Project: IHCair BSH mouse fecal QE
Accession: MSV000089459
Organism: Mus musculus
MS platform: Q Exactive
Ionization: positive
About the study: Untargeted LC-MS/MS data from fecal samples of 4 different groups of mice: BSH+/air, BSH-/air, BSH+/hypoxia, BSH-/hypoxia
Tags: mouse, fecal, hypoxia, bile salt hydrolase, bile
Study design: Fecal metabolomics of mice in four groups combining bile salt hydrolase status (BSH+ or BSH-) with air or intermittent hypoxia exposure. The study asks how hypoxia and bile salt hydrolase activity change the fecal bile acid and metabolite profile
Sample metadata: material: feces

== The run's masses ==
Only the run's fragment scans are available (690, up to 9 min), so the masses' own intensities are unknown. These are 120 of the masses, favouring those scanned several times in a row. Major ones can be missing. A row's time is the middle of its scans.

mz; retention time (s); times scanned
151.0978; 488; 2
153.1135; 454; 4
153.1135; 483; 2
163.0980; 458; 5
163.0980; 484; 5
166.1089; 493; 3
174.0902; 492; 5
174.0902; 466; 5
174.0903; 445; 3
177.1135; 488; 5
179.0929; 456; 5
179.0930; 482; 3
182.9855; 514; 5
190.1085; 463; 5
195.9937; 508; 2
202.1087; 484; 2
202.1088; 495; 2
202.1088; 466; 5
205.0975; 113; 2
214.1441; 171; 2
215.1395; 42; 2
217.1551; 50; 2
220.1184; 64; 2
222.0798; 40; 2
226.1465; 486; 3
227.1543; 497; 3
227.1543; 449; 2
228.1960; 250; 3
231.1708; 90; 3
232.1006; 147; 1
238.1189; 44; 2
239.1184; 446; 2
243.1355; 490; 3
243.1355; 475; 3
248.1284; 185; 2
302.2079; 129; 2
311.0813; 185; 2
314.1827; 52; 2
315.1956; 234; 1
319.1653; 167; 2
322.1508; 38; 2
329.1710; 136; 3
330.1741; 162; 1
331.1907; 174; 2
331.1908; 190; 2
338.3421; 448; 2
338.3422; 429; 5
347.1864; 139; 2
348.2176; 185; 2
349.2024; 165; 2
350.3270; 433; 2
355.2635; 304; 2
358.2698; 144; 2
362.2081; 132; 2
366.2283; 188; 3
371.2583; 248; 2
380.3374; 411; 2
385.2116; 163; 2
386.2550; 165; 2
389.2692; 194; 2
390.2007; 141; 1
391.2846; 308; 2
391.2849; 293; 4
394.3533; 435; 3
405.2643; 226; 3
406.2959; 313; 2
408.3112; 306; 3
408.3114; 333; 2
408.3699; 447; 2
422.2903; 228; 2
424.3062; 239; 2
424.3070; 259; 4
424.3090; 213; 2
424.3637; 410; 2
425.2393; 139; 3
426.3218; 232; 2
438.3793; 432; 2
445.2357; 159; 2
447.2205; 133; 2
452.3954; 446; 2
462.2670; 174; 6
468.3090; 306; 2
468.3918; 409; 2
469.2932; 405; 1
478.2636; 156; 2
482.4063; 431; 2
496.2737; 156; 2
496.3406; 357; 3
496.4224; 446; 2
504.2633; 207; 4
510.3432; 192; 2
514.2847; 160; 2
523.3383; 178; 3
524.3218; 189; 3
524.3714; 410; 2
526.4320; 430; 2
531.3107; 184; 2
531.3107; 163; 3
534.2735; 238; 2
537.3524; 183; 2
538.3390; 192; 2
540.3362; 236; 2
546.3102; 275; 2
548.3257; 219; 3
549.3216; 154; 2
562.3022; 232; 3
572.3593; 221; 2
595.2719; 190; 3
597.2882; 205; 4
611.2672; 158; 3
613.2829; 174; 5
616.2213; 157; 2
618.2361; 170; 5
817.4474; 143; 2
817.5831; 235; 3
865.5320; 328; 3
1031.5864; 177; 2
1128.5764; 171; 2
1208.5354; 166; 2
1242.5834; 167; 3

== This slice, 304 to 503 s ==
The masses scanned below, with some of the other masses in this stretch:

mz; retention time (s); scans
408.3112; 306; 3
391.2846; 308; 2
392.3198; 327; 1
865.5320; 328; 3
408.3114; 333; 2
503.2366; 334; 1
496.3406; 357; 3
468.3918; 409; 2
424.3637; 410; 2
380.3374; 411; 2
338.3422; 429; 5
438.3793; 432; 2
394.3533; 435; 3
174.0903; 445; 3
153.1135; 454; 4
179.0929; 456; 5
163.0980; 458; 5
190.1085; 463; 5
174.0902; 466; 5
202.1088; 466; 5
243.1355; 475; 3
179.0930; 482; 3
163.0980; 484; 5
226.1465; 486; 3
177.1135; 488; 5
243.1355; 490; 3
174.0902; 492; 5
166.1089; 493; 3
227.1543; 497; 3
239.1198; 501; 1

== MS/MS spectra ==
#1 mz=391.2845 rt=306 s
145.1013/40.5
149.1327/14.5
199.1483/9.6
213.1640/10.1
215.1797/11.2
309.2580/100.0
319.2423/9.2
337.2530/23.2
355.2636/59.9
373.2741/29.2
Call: [M+H]+, C24H38O4, CC(CCC(=O)O)C1CCC2C3CCC4CC(O)CCC4(C)C3CC(=O)C12C, 12-Ketolithocholic acid [level 2].
Fragment ions: m/z 373.2741 C24H37O3+ (H2O lost); m/z 355.2636 C24H35O2+ (2 H2O lost); m/z 337.2530 C24H33O+ (3 H2O lost); m/z 319.2423 C24H31+; m/z 309.2580 C23H33+; m/z 215.1797 C16H23+ (C8H16O4 lost); m/z 213.1640 C16H21+ (C8H18O4 lost); m/z 199.1483 C15H19+ (C9H20O4 lost); m/z 149.1327 C11H17+; m/z 145.1013 C11H13+

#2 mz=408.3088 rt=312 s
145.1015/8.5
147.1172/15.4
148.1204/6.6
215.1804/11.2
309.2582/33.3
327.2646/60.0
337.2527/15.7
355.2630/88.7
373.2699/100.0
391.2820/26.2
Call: Appears at about the same time as scan 1, and the two masses fit one molecule, C24H38O4, as [M+H]+ there and [M+NH4]+ here. The ion is then C24H42NO4+.

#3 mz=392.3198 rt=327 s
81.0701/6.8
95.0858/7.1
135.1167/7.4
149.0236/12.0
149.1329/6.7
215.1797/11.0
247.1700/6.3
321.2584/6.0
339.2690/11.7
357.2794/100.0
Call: Small ions: 149.1329 C11H17+, 135.1167 C10H15+, 95.0858 C7H11+, 81.0701 C6H9+.

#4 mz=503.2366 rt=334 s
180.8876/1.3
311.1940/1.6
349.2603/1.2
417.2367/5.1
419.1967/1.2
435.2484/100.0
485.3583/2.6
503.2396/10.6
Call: Ranked ion formulas (unconfirmed): C24H36N2NaO8+, score 0.11.

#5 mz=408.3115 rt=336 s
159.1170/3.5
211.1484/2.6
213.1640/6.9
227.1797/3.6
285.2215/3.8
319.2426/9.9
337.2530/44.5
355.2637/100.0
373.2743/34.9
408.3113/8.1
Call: Likely formula C24H38O4 ([M+NH4]+, ion C24H42NO4+). (p = 0.94).
Possible structures for C24H38O4 [M+NH4]+ (probability): 12alpha-hydroxy-3-oxo-5beta-cholan-24-oate, CC(CCC(=O)O)C1CCC2C3CCC4CC(=O)CCC4(C)C3CC(O)C12C 0.28; 7alpha-hydroxy-3-oxo-5beta-cholan-24-oate, CC(CCC(=O)O)C1CCC2C3C(O)CC4CC(=O)CCC4(C)C3CCC12C 0.21; CC(CCC(=O)O)C1CCC2C3CC(=O)C4CC(O)CCC4(C)C3CCC12C 0.03; something else 0.48
Fragment ions: m/z 408.3113 precursor; m/z 373.2743 C24H37O3+ (H2O + NH3 lost); m/z 355.2637 C24H35O2+ (2 H2O + NH3 lost); m/z 337.2530 C24H33O+; m/z 319.2426 C24H31+; m/z 213.1640 C16H21+

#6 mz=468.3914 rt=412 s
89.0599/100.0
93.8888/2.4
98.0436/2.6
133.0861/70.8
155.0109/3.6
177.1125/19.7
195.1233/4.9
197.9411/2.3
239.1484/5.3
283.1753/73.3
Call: Likely formula C24H50O7 ([M+NH4]+, ion C24H54NO7+). (p = 0.84). Likely class: Organooxygen compounds.
Possible structures for C24H50O7 [M+NH4]+ (probability): Hexaethylene glycol monododecyl ether, CCCCCCCCCCCCOCCOCCOCCOCCOCCOCCO 0.38; CCCCCCCCCCC(C)OCCOCCOCCOCCOCCOCCO (in silico) 0.05; something else 0.57
Fragment ions: m/z 283.1753 C12H27O7+ (C12H27N lost); m/z 239.1484 C10H23O6+; m/z 195.1233 C8H19O5+

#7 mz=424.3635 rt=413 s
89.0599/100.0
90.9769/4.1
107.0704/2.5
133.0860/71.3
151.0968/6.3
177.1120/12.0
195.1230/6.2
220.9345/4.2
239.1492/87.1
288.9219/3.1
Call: [M+NH4]+ of C22H46O6; probably Laureth-5, CCCCCCCCCCCCOCCOCCOCCOCCOCCO or a near isomer. (p = 0.78). Likely class: Organooxygen compounds.
Possible structures for C22H46O6 [M+NH4]+ (probability): Laureth-5, CCCCCCCCCCCCOCCOCCOCCOCCOCCO 0.49; CCCCCCCCCCC(C)OCCOCCOCCOCCOCCO 0.17; CCCCCCCCCC(CC)OCCOCCOCCOCCOCCO 0.09; CCCCCCCC(CCCC)OCCOCCOCCOCCOCCO 0.04; something else 0.21
Fragment ions: m/z 239.1492 C10H23O6+ (C12H27N lost); m/z 195.1230 C8H19O5+; m/z 151.0968 C6H15O4+

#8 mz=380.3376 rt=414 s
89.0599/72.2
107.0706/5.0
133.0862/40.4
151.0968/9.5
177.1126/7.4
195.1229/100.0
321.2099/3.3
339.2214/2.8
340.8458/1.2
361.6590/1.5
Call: [M+NH4]+ of C20H42O5; a weak lead is 3,6,9,12-Tetraoxatetracosan-1-ol, CCCCCCCCCCCCOCCOCCOCCOCCO or something close to it. (p = 0.69).
Fragment ions: m/z 195.1229 C8H19O5+ (C12H27N lost); m/z 151.0968 C6H15O4+; m/z 107.0706 C4H11O3+

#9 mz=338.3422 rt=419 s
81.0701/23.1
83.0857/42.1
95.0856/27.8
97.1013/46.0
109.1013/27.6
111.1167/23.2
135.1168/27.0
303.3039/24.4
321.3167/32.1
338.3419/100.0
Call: Likely formula C22H43NO ([M+H]+, ion C22H44NO+). (p = 0.96).
Fragment ions: m/z 338.3419 precursor; m/z 321.3167 C22H41O+ (NH3 lost); m/z 303.3039 C22H39+ (H2O + NH3 lost); m/z 135.1168 C10H15+; m/z 111.1167 C8H15+; m/z 109.1013 C8H13+; m/z 97.1013 C7H13+; m/z 95.0856 C7H11+; m/z 83.0857 C6H11+; m/z 81.0701 C6H9+

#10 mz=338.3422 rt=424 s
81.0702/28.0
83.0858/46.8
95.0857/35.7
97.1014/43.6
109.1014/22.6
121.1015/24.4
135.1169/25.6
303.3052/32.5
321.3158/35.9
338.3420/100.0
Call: Likely formula C22H43NO ([M+H]+, ion C22H44NO+). (p = 0.98).
Fragment ions: m/z 338.3420 precursor; m/z 321.3158 C22H41O+ (NH3 lost); m/z 303.3052 C22H39+ (H2O + NH3 lost); m/z 135.1169 C10H15+; m/z 121.1015 C9H13+; m/z 109.1014 C8H13+; m/z 97.1014 C7H13+; m/z 95.0857 C7H11+; m/z 83.0858 C6H11+; m/z 81.0702 C6H9+

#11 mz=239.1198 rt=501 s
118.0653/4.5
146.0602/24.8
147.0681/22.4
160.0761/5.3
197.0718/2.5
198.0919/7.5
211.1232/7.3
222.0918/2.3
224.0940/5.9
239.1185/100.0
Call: Mass differences fit C3H6 to 197.0718. Small ions: 118.0653 C8H8N+.

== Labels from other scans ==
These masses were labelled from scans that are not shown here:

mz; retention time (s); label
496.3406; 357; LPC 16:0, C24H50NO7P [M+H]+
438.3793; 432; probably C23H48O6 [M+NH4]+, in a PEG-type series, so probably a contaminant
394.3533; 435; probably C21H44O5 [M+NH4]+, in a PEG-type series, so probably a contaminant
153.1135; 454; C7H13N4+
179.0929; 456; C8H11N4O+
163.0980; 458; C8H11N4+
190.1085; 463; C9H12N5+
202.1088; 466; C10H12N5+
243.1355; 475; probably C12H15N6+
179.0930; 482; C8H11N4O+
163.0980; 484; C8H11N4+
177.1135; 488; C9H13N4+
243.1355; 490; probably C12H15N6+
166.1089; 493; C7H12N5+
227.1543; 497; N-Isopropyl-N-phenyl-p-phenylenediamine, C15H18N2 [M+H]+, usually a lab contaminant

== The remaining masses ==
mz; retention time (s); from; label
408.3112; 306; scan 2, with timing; probably [M+NH4]+ of the molecule that gives 391.2846 (putatively 12-Ketolithocholic acid)
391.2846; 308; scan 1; putatively 12-Ketolithocholic acid, C24H38O4 [M+H]+
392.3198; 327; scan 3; unknown
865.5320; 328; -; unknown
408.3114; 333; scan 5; probably C24H38O4 [M+NH4]+
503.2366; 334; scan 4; unknown
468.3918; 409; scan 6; probably C24H50O7 [M+NH4]+
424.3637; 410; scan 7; likely Laureth-5 or an isomer, C22H46O6 [M+NH4]+, usually a lab contaminant
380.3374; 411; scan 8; tentatively 3,6,9,12-Tetraoxatetracosan-1-ol or an isomer, C20H42O5 [M+NH4]+, usually a lab contaminant
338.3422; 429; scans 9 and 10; probably C22H43NO [M+H]+
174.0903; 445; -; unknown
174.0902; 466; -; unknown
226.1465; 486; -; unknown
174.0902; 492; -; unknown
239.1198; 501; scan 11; unknown

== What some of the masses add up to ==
- At 308 s, 2 masses probably come from one molecule, putatively 12-Ketolithocholic acid (C24H38O4): 391.2846 [M+H]+ and 408.3112 [M+NH4]+.